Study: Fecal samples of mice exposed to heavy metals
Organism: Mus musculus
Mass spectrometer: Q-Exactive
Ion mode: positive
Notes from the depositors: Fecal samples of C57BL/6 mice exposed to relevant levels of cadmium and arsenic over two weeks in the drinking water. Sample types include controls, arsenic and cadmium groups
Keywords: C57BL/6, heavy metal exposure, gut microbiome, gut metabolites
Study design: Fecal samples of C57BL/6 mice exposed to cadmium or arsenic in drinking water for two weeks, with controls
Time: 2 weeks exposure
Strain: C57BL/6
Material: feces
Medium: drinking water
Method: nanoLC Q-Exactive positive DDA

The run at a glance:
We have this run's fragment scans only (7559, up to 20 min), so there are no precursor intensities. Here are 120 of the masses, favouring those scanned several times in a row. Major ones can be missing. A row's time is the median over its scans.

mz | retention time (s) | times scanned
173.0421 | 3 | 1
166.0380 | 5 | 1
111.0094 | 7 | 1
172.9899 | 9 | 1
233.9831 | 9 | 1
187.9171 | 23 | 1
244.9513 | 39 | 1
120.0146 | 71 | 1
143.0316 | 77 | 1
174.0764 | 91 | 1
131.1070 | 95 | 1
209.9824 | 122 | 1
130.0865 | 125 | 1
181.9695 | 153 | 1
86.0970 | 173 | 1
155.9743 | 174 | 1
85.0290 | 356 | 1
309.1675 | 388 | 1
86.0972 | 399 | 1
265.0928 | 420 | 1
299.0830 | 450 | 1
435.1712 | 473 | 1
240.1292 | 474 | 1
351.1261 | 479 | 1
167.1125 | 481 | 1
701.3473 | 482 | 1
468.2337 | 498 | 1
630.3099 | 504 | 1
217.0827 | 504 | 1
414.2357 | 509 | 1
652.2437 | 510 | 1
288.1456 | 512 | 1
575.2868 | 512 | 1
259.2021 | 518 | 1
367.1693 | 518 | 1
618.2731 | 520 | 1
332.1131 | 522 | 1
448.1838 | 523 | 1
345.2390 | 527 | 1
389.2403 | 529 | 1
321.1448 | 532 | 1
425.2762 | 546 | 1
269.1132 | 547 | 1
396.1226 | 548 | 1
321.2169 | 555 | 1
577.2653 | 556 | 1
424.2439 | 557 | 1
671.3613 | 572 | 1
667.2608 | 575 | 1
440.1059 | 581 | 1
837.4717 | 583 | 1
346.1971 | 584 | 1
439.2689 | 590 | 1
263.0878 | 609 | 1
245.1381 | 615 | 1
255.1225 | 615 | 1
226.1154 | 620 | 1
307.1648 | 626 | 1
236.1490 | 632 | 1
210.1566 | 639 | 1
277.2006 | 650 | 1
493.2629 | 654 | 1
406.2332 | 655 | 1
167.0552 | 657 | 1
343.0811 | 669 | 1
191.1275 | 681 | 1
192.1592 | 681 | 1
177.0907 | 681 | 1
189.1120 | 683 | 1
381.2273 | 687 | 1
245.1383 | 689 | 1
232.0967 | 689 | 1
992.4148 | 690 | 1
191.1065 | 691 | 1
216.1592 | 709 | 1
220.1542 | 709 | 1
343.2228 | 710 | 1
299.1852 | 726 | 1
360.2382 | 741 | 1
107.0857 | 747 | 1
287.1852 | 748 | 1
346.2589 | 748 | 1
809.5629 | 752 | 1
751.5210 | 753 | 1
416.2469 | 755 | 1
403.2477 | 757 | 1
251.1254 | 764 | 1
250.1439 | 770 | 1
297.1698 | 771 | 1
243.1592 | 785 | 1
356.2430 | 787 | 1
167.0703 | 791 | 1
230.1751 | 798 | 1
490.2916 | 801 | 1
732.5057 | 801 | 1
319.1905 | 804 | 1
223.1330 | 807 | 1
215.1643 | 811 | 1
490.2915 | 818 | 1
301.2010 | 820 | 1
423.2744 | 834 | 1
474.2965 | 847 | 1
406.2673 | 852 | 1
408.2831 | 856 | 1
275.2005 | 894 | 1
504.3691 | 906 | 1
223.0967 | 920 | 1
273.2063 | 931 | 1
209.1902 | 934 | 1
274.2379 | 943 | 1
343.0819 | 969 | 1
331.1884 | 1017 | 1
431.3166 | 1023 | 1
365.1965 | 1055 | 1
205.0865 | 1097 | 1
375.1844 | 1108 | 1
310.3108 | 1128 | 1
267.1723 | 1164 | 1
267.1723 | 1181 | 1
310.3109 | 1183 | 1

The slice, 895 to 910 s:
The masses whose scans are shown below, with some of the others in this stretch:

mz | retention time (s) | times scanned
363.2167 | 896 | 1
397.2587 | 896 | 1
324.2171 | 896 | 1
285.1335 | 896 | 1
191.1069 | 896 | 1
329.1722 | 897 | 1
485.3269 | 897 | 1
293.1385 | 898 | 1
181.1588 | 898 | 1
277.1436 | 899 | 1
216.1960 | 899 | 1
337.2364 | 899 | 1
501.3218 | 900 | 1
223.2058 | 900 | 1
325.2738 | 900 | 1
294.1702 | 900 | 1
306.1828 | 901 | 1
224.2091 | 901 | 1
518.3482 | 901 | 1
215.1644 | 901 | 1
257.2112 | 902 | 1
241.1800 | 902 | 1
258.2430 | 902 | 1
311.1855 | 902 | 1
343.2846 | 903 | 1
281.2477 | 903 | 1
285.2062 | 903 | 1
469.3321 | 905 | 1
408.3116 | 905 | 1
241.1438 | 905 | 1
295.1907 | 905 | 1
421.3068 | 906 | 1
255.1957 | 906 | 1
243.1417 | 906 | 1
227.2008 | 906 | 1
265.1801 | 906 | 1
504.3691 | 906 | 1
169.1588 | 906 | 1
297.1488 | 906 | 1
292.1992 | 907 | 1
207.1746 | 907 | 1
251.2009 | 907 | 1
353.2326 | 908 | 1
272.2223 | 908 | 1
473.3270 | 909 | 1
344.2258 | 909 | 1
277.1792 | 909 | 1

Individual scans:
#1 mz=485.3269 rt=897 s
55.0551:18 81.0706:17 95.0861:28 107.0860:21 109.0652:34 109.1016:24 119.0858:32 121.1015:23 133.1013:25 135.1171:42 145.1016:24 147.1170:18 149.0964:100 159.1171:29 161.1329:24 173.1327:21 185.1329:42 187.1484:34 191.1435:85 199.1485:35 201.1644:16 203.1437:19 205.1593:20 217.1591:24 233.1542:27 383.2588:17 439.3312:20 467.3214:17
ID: Likely formula C30H44O5 ([M+H]+, ion C30H45O5+).
Peak formulas, by exact mass:
- 383.2588 C25H35O3+
- 233.1542 C15H21O2+
- 217.1591 C15H21O+
- 205.1593 C14H21O+
- 203.1437 C14H19O+
- 201.1644 C15H21+
- 199.1485 C15H19+
- 191.1435 C13H19O+
- 187.1484 C14H19+
- 185.1329 C14H17+
- 173.1327 C13H17+
- 161.1329 C12H17+
- 159.1171 C12H15+
- 149.0964 C10H13O+
- 147.1170 C11H15+
- 145.1016 C11H13+
- 135.1171 C10H15+
- 133.1013 C10H13+
- 121.1015 C9H13+
- 119.0858 C9H11+
- 109.1016 C8H13+
- 109.0652 C7H9O+
- 107.0860 C8H11+
- 95.0861 C7H11+
- 81.0706 C6H9+
- 55.0551 C4H7+

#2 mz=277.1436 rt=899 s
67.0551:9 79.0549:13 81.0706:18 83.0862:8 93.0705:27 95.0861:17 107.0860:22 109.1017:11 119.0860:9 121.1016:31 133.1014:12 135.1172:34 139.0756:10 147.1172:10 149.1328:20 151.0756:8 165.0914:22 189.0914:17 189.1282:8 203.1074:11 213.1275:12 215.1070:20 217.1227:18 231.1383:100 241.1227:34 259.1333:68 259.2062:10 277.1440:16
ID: Composition C16H21O4+; not identified further.
Peak formulas, by exact mass:
- 277.1440 precursor
- 259.1333 C16H19O3+ loss of H2O
- 241.1227 C16H17O2+ loss of 2 H2O
- 231.1383 C15H19O2+ loss of CH2O2
- 217.1227 C14H17O2+ loss of C2H4O2
- 215.1070 C14H15O2+ loss of C2H6O2
- 213.1275 C15H17O+ loss of CH2O2 + H2O
- 203.1074 C13H15O2+ loss of C3H6O2
- 189.1282 C13H17O+ loss of C3H4O3
- 189.0914 C12H13O2+ loss of C4H8O2
- 165.0914 C10H13O2+
- 151.0756 C9H11O2+
- 149.1328 C11H17+
- 147.1172 C11H15+
- 139.0756 C8H11O2+
- 135.1172 C10H15+
- 133.1014 C10H13+
- 121.1016 C9H13+
- 119.0860 C9H11+
- 109.1017 C8H13+
- 107.0860 C8H11+
- 95.0861 C7H11+
- 93.0705 C7H9+
- 83.0862 C6H11+
- 81.0706 C6H9+
- 79.0549 C6H7+
- 67.0551 C5H7+

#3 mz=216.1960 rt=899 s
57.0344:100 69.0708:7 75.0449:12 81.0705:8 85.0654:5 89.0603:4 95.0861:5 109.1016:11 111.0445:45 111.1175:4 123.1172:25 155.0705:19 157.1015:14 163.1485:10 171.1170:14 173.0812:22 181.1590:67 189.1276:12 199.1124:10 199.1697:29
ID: Likely formula C12H22O2 ([M+NH4]+, ion C12H26NO2+).
Peak formulas, by exact mass:
- 199.1697 C12H23O2+ loss of NH3
- 181.1590 C12H21O+ loss of H2O + NH3
- 163.1485 C12H19+ loss of 2 H2O + NH3
- 123.1172 C9H15+
- 111.1175 C8H15+
- 109.1016 C8H13+
- 95.0861 C7H11+
- 85.0654 C5H9O+
- 81.0705 C6H9+
- 75.0449 C3H7O2+
- 69.0708 C5H9+
- 57.0344 C3H5O+

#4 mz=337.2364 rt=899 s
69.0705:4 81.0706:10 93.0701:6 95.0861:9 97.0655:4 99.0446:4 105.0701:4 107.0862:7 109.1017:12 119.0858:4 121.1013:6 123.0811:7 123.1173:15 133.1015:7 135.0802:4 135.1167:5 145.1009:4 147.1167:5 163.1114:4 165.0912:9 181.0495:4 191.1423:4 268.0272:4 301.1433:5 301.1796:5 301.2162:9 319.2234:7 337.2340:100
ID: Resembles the [M+H-2H2O]+ spectrum of FA 18:2;O3 (m/z 293.2111); the precursor differs by +C2H4O. Ion formula C20H33O4+. Treat the relationship as a lead only.
Peak formulas, by exact mass:
- 301.2162 C20H29O2+ loss of 2 H2O
- 165.0912 C10H13O2+
- 163.1114 C11H15O+
- 147.1167 C11H15+
- 145.1009 C11H13+
- 135.1167 C10H15+
- 135.0802 C9H11O+
- 133.1015 C10H13+
- 123.1173 C9H15+
- 123.0811 C8H11O+
- 121.1013 C9H13+
- 119.0858 C9H11+
- 109.1017 C8H13+
- 107.0862 C8H11+
- 105.0701 C8H9+
- 99.0446 C5H7O2+
- 97.0655 C6H9O+
- 95.0861 C7H11+
- 93.0701 C7H9+
- 81.0706 C6H9+
- 69.0705 C5H9+

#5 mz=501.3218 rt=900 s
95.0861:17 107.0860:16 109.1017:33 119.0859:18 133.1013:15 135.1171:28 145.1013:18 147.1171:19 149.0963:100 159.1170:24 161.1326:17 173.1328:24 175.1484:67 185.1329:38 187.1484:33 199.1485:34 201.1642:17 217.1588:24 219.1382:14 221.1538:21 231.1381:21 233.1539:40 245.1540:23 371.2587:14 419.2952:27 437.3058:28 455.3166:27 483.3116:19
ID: Composition C30H45O6+; not identified further.
Peak formulas, by exact mass:
- 483.3116 C30H43O5+ loss of H2O
- 455.3166 C29H43O4+ loss of CH2O2
- 437.3058 C29H41O3+ loss of CH2O2 + H2O
- 419.2952 C29H39O2+
- 371.2587 C24H35O3+
- 245.1540 C16H21O2+
- 233.1539 C15H21O2+
- 231.1381 C15H19O2+
- 221.1538 C14H21O2+
- 219.1382 C14H19O2+
- 217.1588 C15H21O+
- 201.1642 C15H21+
- 199.1485 C15H19+
- 187.1484 C14H19+
- 185.1329 C14H17+
- 175.1484 C13H19+
- 173.1328 C13H17+
- 161.1326 C12H17+
- 159.1170 C12H15+
- 149.0963 C10H13O+
- 147.1171 C11H15+
- 145.1013 C11H13+
- 135.1171 C10H15+
- 133.1013 C10H13+
- 119.0859 C9H11+
- 109.1017 C8H13+
- 107.0860 C8H11+
- 95.0861 C7H11+

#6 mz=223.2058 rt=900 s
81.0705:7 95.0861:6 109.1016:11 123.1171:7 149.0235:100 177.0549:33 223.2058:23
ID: Composition C15H27O+; not identified further. Much of the strong signal is not assigned to this ion.

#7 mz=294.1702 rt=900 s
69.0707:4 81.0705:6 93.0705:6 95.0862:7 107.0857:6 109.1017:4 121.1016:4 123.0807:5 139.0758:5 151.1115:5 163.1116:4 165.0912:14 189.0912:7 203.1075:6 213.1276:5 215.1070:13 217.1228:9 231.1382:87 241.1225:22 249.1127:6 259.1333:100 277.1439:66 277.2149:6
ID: Likely formula C16H20O4 ([M+NH4]+, ion C16H24NO4+).
Chance of each structure for C16H20O4 [M+NH4]+:
- CC1=C(C)C(=O)C(CCC2(C)CCC(=O)O2)=C(C)C1=O (26%)
- not listed (74%)
Peak formulas, by exact mass:
- 277.1439 C16H21O4+ loss of NH3
- 259.1333 C16H19O3+ loss of H2O + NH3
- 249.1127 C14H17O4+ loss of C2H7N
- 241.1225 C16H17O2+ loss of 2 H2O + NH3
- 231.1382 C15H19O2+ loss of CH5NO2
- 217.1228 C14H17O2+ loss of C2H7NO2
- 215.1070 C14H15O2+
- 213.1276 C15H17O+
- 203.1075 C13H15O2+ loss of C3H9NO2
- 189.0912 C12H13O2+
- 165.0912 C10H13O2+
- 163.1116 C11H15O+
- 151.1115 C10H15O+
- 139.0758 C8H11O2+
- 123.0807 C8H11O+
- 121.1016 C9H13+
- 109.1017 C8H13+
- 107.0857 C8H11+
- 95.0862 C7H11+
- 93.0705 C7H9+
- 81.0705 C6H9+
- 69.0707 C5H9+

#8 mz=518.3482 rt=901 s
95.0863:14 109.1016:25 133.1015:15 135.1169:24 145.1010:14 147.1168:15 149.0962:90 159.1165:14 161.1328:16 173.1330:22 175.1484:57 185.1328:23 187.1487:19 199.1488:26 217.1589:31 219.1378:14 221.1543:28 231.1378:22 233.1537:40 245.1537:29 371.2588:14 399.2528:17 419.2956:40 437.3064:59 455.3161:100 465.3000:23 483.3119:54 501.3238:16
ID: Composition C30H48NO6+; not identified further.
Peak formulas, by exact mass:
- 501.3238 C30H45O6+ loss of NH3
- 483.3119 C30H43O5+ loss of H2O + NH3
- 465.3000 C30H41O4+ loss of 2 H2O + NH3
- 455.3161 C29H43O4+ loss of CH5NO2
- 437.3064 C29H41O3+
- 419.2956 C29H39O2+
- 399.2528 C25H35O4+
- 371.2588 C24H35O3+
- 245.1537 C16H21O2+
- 233.1537 C15H21O2+
- 231.1378 C15H19O2+
- 221.1543 C14H21O2+
- 219.1378 C14H19O2+
- 217.1589 C15H21O+
- 199.1488 C15H19+
- 187.1487 C14H19+
- 185.1328 C14H17+
- 175.1484 C13H19+
- 173.1330 C13H17+
- 161.1328 C12H17+
- 159.1165 C12H15+
- 149.0962 C10H13O+
- 147.1168 C11H15+
- 145.1010 C11H13+
- 135.1169 C10H15+
- 133.1015 C10H13+
- 109.1016 C8H13+
- 95.0863 C7H11+

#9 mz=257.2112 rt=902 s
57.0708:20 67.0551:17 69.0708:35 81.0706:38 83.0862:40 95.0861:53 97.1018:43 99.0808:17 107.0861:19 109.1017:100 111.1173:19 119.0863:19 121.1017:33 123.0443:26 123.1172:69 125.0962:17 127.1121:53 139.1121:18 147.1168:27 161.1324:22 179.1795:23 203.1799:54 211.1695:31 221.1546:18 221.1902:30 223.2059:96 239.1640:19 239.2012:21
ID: Likely formula C15H28O3 ([M+H]+, ion C15H29O3+).
Peak formulas, by exact mass:
- 239.2012 C15H27O2+ loss of H2O
- 221.1902 C15H25O+ loss of 2 H2O
- 211.1695 C13H23O2+ loss of C2H6O
- 203.1799 C15H23+ loss of 3 H2O
- 179.1795 C13H23+ loss of C2H6O3
- 161.1324 C12H17+
- 139.1121 C9H15O+
- 127.1121 C8H15O+
- 125.0962 C8H13O+
- 123.1172 C9H15+
- 121.1017 C9H13+
- 119.0863 C9H11+
- 111.1173 C8H15+
- 109.1017 C8H13+
- 107.0861 C8H11+
- 99.0808 C6H11O+
- 97.1018 C7H13+
- 95.0861 C7H11+
- 83.0862 C6H11+
- 81.0706 C6H9+
- 69.0708 C5H9+
- 67.0551 C5H7+
- 57.0708 C4H9+

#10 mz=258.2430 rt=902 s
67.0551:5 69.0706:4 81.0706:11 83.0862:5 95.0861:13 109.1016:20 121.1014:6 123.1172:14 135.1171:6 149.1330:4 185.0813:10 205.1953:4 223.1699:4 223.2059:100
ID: Composition C15H32NO2+; not identified further.
Peak formulas, by exact mass:
- 223.2059 C15H27O+ loss of H2O + NH3
- 205.1953 C15H25+ loss of 2 H2O + NH3
- 135.1171 C10H15+
- 123.1172 C9H15+
- 121.1014 C9H13+
- 109.1016 C8H13+
- 95.0861 C7H11+
- 83.0862 C6H11+
- 81.0706 C6H9+
- 69.0706 C5H9+
- 67.0551 C5H7+

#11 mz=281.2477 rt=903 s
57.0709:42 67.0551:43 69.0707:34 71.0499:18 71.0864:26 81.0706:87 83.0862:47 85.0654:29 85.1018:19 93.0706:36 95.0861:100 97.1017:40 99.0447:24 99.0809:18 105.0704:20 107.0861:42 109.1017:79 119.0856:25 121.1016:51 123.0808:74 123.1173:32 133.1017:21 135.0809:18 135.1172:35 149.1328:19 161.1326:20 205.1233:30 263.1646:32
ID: Composition C18H33O2+; not identified further.
Peak formulas, by exact mass:
- 149.1328 C11H17+
- 135.1172 C10H15+
- 135.0809 C9H11O+
- 133.1017 C10H13+
- 123.1173 C9H15+
- 123.0808 C8H11O+
- 121.1016 C9H13+
- 119.0856 C9H11+
- 109.1017 C8H13+
- 107.0861 C8H11+
- 105.0704 C8H9+
- 99.0809 C6H11O+
- 99.0447 C5H7O2+
- 97.1017 C7H13+
- 95.0861 C7H11+
- 93.0706 C7H9+
- 85.1018 C6H13+
- 85.0654 C5H9O+
- 83.0862 C6H11+
- 81.0706 C6H9+
- 71.0864 C5H11+
- 71.0499 C4H7O+
- 69.0707 C5H9+
- 67.0551 C5H7+
- 57.0709 C4H9+

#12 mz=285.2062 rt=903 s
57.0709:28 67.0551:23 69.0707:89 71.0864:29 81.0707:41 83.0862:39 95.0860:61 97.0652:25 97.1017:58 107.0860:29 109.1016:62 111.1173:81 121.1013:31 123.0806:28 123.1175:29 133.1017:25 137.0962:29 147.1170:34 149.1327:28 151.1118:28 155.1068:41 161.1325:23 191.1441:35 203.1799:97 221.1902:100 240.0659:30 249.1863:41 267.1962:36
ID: Level 3: related to the [M+H]+ ion of Dodecanedioic acid, O=C(O)CCCCCCCCCCC(=O)O, with +C4H6 (+54.0470 Da). So [M+H]+ of C16H28O4. Treat the relationship as a lead only.
Peak formulas, by exact mass:
- 267.1962 C16H27O3+ loss of H2O
- 249.1863 C16H25O2+ loss of 2 H2O
- 221.1902 C15H25O+ loss of CH2O2 + H2O
- 203.1799 C15H23+
- 155.1068 C9H15O2+
- 151.1118 C10H15O+
- 149.1327 C11H17+
- 147.1170 C11H15+
- 137.0962 C9H13O+
- 133.1017 C10H13+
- 123.1175 C9H15+
- 121.1013 C9H13+
- 111.1173 C8H15+
- 109.1016 C8H13+
- 107.0860 C8H11+
- 97.1017 C7H13+
- 97.0652 C6H9O+
- 95.0860 C7H11+
- 83.0862 C6H11+
- 81.0707 C6H9+
- 71.0864 C5H11+
- 69.0707 C5H9+
- 67.0551 C5H7+
- 57.0709 C4H9+

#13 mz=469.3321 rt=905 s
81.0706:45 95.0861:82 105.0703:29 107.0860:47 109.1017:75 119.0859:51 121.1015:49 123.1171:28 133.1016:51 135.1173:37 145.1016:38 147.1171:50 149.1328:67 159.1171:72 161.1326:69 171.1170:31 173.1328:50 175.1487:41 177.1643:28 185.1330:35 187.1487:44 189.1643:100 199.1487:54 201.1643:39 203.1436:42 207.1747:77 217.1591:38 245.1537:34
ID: Composition C30H45O4+; not identified further.
Peak formulas, by exact mass:
- 245.1537 C16H21O2+
- 217.1591 C15H21O+
- 207.1747 C14H23O+
- 203.1436 C14H19O+
- 201.1643 C15H21+
- 199.1487 C15H19+
- 189.1643 C14H21+
- 187.1487 C14H19+
- 185.1330 C14H17+
- 177.1643 C13H21+
- 175.1487 C13H19+
- 173.1328 C13H17+
- 171.1170 C13H15+
- 161.1326 C12H17+
- 159.1171 C12H15+
- 149.1328 C11H17+
- 147.1171 C11H15+
- 145.1016 C11H13+
- 135.1173 C10H15+
- 133.1016 C10H13+
- 123.1171 C9H15+
- 121.1015 C9H13+
- 119.0859 C9H11+
- 109.1017 C8H13+
- 107.0860 C8H11+
- 105.0703 C8H9+
- 95.0861 C7H11+
- 81.0706 C6H9+

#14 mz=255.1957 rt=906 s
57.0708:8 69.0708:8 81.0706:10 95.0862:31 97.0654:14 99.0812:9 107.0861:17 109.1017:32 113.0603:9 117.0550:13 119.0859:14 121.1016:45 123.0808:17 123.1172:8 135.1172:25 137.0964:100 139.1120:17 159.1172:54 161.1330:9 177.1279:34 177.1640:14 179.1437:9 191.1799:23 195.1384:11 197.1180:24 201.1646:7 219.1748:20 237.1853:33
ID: Composition C15H27O3+; not identified further.
Peak formulas, by exact mass:
- 237.1853 C15H25O2+ loss of H2O
- 219.1748 C15H23O+ loss of 2 H2O
- 201.1646 C15H21+ loss of 3 H2O
- 197.1180 C11H17O3+ loss of C4H10
- 195.1384 C12H19O2+ loss of C3H8O
- 191.1799 C14H23+ loss of CH2O2 + H2O
- 179.1437 C12H19O+ loss of C3H8O2
- 177.1640 C13H21+ loss of C2H6O3
- 177.1279 C12H17O+
- 161.1330 C12H17+
- 159.1172 C12H15+
- 139.1120 C9H15O+
- 137.0964 C9H13O+
- 135.1172 C10H15+
- 123.1172 C9H15+
- 123.0808 C8H11O+
- 121.1016 C9H13+
- 119.0859 C9H11+
- 117.0550 C5H9O3+
- 113.0603 C6H9O2+
- 109.1017 C8H13+
- 107.0861 C8H11+
- 99.0812 C6H11O+
- 97.0654 C6H9O+
- 95.0862 C7H11+
- 81.0706 C6H9+
- 69.0708 C5H9+
- 57.0708 C4H9+

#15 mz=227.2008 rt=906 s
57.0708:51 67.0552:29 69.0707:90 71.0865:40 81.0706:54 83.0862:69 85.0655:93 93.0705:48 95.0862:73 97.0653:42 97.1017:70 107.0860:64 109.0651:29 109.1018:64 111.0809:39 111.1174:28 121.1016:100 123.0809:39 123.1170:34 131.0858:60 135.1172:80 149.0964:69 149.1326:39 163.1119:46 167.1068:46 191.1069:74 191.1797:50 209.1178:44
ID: Likely formula C14H26O2 ([M+H]+, ion C14H27O2+). Likely class: Fatty Acyls.
Peak formulas, by exact mass:
- 191.1797 C14H23+ loss of 2 H2O
- 149.1326 C11H17+
- 123.1170 C9H15+
- 123.0809 C8H11O+
- 121.1016 C9H13+
- 111.1174 C8H15+
- 111.0809 C7H11O+
- 109.1018 C8H13+
- 109.0651 C7H9O+
- 107.0860 C8H11+
- 97.1017 C7H13+
- 97.0653 C6H9O+
- 95.0862 C7H11+
- 93.0705 C7H9+
- 85.0655 C5H9O+
- 83.0862 C6H11+
- 81.0706 C6H9+
- 71.0865 C5H11+
- 69.0707 C5H9+
- 67.0552 C5H7+
- 57.0708 C4H9+

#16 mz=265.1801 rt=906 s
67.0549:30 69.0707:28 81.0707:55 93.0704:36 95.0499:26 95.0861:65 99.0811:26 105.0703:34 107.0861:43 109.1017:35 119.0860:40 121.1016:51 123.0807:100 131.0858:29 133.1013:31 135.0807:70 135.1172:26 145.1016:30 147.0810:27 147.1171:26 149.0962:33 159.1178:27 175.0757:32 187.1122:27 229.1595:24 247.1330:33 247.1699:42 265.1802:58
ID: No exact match. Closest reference: FA 18:2;O3 ([M+H-2H2O]+ 293.2111), shifted by -28.0313 (-C2H4). Ion formula C16H25O3+. Treat the relationship as a lead only.
Peak formulas, by exact mass:
- 265.1802 precursor
- 247.1699 C16H23O2+ loss of H2O
- 229.1595 C16H21O+ loss of 2 H2O
- 159.1178 C12H15+
- 149.0962 C10H13O+
- 147.1171 C11H15+
- 145.1016 C11H13+
- 135.1172 C10H15+
- 135.0807 C9H11O+
- 133.1013 C10H13+
- 131.0858 C10H11+
- 123.0807 C8H11O+
- 121.1016 C9H13+
- 119.0860 C9H11+
- 109.1017 C8H13+
- 107.0861 C8H11+
- 105.0703 C8H9+
- 95.0861 C7H11+
- 95.0499 C6H7O+
- 93.0704 C7H9+
- 81.0707 C6H9+
- 69.0707 C5H9+
- 67.0549 C5H7+

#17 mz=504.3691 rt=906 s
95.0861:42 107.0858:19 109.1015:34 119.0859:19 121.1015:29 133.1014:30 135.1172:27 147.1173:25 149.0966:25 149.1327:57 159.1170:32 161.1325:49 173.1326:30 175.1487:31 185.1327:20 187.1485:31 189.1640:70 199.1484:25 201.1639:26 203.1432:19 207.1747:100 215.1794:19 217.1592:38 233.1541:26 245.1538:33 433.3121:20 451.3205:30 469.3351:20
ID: Likely formula C30H46O5 ([M+NH4]+, ion C30H50NO5+).
Peak formulas, by exact mass:
- 469.3351 C30H45O4+ loss of H2O + NH3
- 451.3205 C30H43O3+ loss of 2 H2O + NH3
- 433.3121 C30H41O2+
- 245.1538 C16H21O2+
- 233.1541 C15H21O2+
- 217.1592 C15H21O+
- 215.1794 C16H23+
- 207.1747 C14H23O+
- 203.1432 C14H19O+
- 201.1639 C15H21+
- 199.1484 C15H19+
- 189.1640 C14H21+
- 187.1485 C14H19+
- 185.1327 C14H17+
- 175.1487 C13H19+
- 173.1326 C13H17+
- 161.1325 C12H17+
- 159.1170 C12H15+
- 149.1327 C11H17+
- 149.0966 C10H13O+
- 147.1173 C11H15+
- 135.1172 C10H15+
- 133.1014 C10H13+
- 121.1015 C9H13+
- 119.0859 C9H11+
- 109.1015 C8H13+
- 107.0858 C8H11+
- 95.0861 C7H11+

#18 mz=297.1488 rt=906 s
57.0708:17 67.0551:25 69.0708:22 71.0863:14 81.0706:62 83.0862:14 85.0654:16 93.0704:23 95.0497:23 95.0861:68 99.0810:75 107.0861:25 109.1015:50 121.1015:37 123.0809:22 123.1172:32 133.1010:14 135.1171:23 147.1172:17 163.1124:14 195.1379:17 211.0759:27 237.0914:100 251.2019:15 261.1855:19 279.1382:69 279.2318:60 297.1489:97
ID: Composition C19H21O3+; not identified further.
Peak formulas, by exact mass:
- 297.1489 precursor
- 279.1382 C19H19O2+ loss of H2O
- 237.0914 C16H13O2+ loss of C3H8O
- 211.0759 C14H11O2+ loss of C5H10O
- 163.1124 C11H15O+
- 147.1172 C11H15+
- 135.1171 C10H15+
- 133.1010 C10H13+
- 123.1172 C9H15+
- 123.0809 C8H11O+
- 121.1015 C9H13+
- 109.1015 C8H13+
- 107.0861 C8H11+
- 99.0810 C6H11O+
- 95.0861 C7H11+
- 95.0497 C6H7O+
- 93.0704 C7H9+
- 85.0654 C5H9O+
- 83.0862 C6H11+
- 81.0706 C6H9+
- 71.0863 C5H11+
- 69.0708 C5H9+
- 67.0551 C5H7+
- 57.0708 C4H9+

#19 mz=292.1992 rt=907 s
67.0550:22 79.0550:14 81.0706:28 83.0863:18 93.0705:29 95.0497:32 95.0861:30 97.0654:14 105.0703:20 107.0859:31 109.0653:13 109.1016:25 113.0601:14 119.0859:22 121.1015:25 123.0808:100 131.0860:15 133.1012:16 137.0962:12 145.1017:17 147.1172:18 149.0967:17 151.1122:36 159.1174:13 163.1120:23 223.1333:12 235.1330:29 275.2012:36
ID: Fragments with one fitting formula: 121.1015 C9H13+, 109.1016 C8H13+, 107.0859 C8H11+, 97.0654 C6H9O+, 95.0861 C7H11+, 95.0497 C6H7O+, 93.0705 C7H9+, 83.0863 C6H11+, 81.0706 C6H9+, 79.0550 C6H7+, 67.0550 C5H7+.

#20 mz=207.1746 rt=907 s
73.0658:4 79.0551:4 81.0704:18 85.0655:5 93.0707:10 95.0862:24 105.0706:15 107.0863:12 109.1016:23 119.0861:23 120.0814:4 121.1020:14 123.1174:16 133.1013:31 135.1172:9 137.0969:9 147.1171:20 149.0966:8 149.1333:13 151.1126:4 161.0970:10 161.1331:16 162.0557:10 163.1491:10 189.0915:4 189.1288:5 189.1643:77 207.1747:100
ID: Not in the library, but it fragments like b-Caryophyllene oxide (C=C1CCC2OC2(C)CCC2C1CC2(C)C) offset by -14.0157 = -CH2. That gives C14H22O ([M+H]+). Most simply one CH2 fewer (demethylated form or lower homolog), position undetermined. The scaffold is a hypothesis.
Peak formulas, by exact mass:
- 207.1747 precursor
- 189.1643 C14H21+ loss of H2O
- 163.1491 C12H19+ loss of C2H4O
- 161.1331 C12H17+ loss of C2H6O
- 151.1126 C10H15O+ loss of C4H8
- 149.1333 C11H17+ loss of C3H6O
- 147.1171 C11H15+ loss of C3H8O
- 137.0969 C9H13O+ loss of C5H10
- 135.1172 C10H15+ loss of C4H8O
- 133.1013 C10H13+ loss of C4H10O
- 123.1174 C9H15+ loss of C5H8O
- 121.1020 C9H13+ loss of C5H10O
- 119.0861 C9H11+ loss of C5H12O
- 109.1016 C8H13+ loss of C6H10O
- 107.0863 C8H11+
- 105.0706 C8H9+
- 95.0862 C7H11+
- 93.0707 C7H9+
- 85.0655 C5H9O+
- 81.0704 C6H9+
- 79.0551 C6H7+

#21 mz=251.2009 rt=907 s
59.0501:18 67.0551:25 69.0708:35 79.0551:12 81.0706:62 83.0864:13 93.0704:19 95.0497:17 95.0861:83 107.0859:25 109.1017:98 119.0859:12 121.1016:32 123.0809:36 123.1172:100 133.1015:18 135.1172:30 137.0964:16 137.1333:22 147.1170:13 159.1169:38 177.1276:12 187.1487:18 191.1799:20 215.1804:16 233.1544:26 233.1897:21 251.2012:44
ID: Composition C16H27O2+; not identified further.
Peak formulas, by exact mass:
- 251.2012 precursor
- 233.1897 C16H25O+ loss of H2O
- 215.1804 C16H23+ loss of 2 H2O
- 191.1799 C14H23+ loss of C2H4O2
- 187.1487 C14H19+
- 177.1276 C12H17O+ loss of C4H10O
- 147.1170 C11H15+
- 137.1333 C10H17+
- 137.0964 C9H13O+
- 135.1172 C10H15+
- 133.1015 C10H13+
- 123.1172 C9H15+
- 123.0809 C8H11O+
- 121.1016 C9H13+
- 119.0859 C9H11+
- 109.1017 C8H13+
- 107.0859 C8H11+
- 95.0861 C7H11+
- 95.0497 C6H7O+
- 93.0704 C7H9+
- 83.0864 C6H11+
- 81.0706 C6H9+
- 79.0551 C6H7+
- 69.0708 C5H9+
- 67.0551 C5H7+
- 59.0501 C3H7O+

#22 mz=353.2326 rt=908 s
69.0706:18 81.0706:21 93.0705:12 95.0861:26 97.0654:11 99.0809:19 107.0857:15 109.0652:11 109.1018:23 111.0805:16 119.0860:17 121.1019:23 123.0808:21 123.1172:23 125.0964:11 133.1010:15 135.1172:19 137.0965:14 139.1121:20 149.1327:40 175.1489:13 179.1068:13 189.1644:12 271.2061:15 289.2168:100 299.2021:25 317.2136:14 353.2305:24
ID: Likely formula C20H32O5 ([M+H]+, ion C20H33O5+).
Peak formulas, by exact mass:
- 353.2305 precursor
- 317.2136 C20H29O3+ loss of 2 H2O
- 299.2021 C20H27O2+ loss of 3 H2O
- 289.2168 C19H29O2+ loss of CH2O2 + H2O
- 271.2061 C19H27O+
- 189.1644 C14H21+
- 179.1068 C11H15O2+
- 175.1489 C13H19+
- 149.1327 C11H17+
- 139.1121 C9H15O+
- 137.0965 C9H13O+
- 135.1172 C10H15+
- 133.1010 C10H13+
- 125.0964 C8H13O+
- 123.1172 C9H15+
- 123.0808 C8H11O+
- 121.1019 C9H13+
- 119.0860 C9H11+
- 111.0805 C7H11O+
- 109.1018 C8H13+
- 109.0652 C7H9O+
- 107.0857 C8H11+
- 99.0809 C6H11O+
- 97.0654 C6H9O+
- 95.0861 C7H11+
- 93.0705 C7H9+
- 81.0706 C6H9+
- 69.0706 C5H9+

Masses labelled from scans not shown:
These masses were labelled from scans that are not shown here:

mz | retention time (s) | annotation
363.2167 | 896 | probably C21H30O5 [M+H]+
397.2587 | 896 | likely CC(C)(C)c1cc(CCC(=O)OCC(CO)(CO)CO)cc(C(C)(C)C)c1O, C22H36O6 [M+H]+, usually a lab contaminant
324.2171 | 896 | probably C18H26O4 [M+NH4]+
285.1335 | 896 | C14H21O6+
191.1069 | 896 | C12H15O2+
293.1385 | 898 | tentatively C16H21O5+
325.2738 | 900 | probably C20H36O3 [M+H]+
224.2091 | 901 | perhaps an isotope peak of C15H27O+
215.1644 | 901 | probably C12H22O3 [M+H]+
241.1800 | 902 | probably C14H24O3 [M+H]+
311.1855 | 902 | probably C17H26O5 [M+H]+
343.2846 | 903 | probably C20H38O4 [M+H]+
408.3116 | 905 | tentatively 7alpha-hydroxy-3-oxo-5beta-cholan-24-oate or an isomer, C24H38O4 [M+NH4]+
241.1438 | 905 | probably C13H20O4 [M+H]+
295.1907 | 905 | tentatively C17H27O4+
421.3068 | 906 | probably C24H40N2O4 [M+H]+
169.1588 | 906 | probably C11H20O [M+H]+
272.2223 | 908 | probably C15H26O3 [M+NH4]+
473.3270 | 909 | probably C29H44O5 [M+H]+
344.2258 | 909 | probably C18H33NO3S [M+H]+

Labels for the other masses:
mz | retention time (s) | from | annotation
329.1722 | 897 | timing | probably [M+Na]+ of the molecule that gives 324.2171 (C18H26O4)
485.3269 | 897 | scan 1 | probably C30H44O5 [M+H]+
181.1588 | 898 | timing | probably [M+H-H2O]+ of the molecule that gives 216.1960 (C12H22O2)
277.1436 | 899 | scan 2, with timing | probably [M+H]+ of the molecule that gives 294.1702 (C16H20O4)
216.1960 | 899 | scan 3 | probably C12H22O2 [M+NH4]+
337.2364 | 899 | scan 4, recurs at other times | C20H33O4+ (perhaps background, or a peak's tail)
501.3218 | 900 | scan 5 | C30H45O6+
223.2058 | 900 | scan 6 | probably C15H27O+ (the spectrum may be mixed)
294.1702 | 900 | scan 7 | probably C16H20O4 [M+NH4]+
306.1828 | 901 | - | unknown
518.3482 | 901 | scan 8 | C30H48NO6+
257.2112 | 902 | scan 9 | probably C15H28O3 [M+H]+
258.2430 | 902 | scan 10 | C15H32NO2+
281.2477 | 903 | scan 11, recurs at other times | C18H33O2+ (perhaps background, or a peak's tail)
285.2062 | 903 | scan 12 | probably C16H28O4 [M+H]+
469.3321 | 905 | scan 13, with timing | probably [M+H-H2O]+ of the molecule that gives 504.3691 (C30H46O5)
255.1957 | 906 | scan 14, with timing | probably [M+H]+ of the molecule that gives 272.2223 (C15H26O3)
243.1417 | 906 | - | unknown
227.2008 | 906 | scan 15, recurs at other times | probably C14H26O2 [M+H]+ (perhaps background, or a peak's tail)
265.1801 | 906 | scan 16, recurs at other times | C16H25O3+ (perhaps background, or a peak's tail)
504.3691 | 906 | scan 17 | probably C30H46O5 [M+NH4]+
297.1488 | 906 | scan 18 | C19H21O3+
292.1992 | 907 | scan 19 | unknown
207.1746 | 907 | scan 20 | probably C14H22O [M+H]+
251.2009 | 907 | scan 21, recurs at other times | C16H27O2+ (perhaps background, or a peak's tail)
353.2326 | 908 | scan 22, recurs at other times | probably C20H32O5 [M+H]+ (perhaps background, or a peak's tail)
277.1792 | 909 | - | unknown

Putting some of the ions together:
- At 896 s, 2 masses probably come from one molecule, C18H26O4: 324.2171 [M+NH4]+ and 329.1722 [M+Na]+.
- At 899 s, 2 masses probably come from one molecule, C12H22O2: 216.1960 [M+NH4]+ and 181.1588 [M+H-H2O]+.
- At 900 s, 2 masses probably come from one molecule, C16H20O4: 294.1702 [M+NH4]+ and 277.1436 [M+H]+.
- At 906 s, 2 masses probably come from one molecule, C30H46O5: 504.3691 [M+NH4]+ and 469.3321 [M+H-H2O]+.
- At 908 s, 2 masses probably come from one molecule, C15H26O3: 272.2223 [M+NH4]+ and 255.1957 [M+H]+.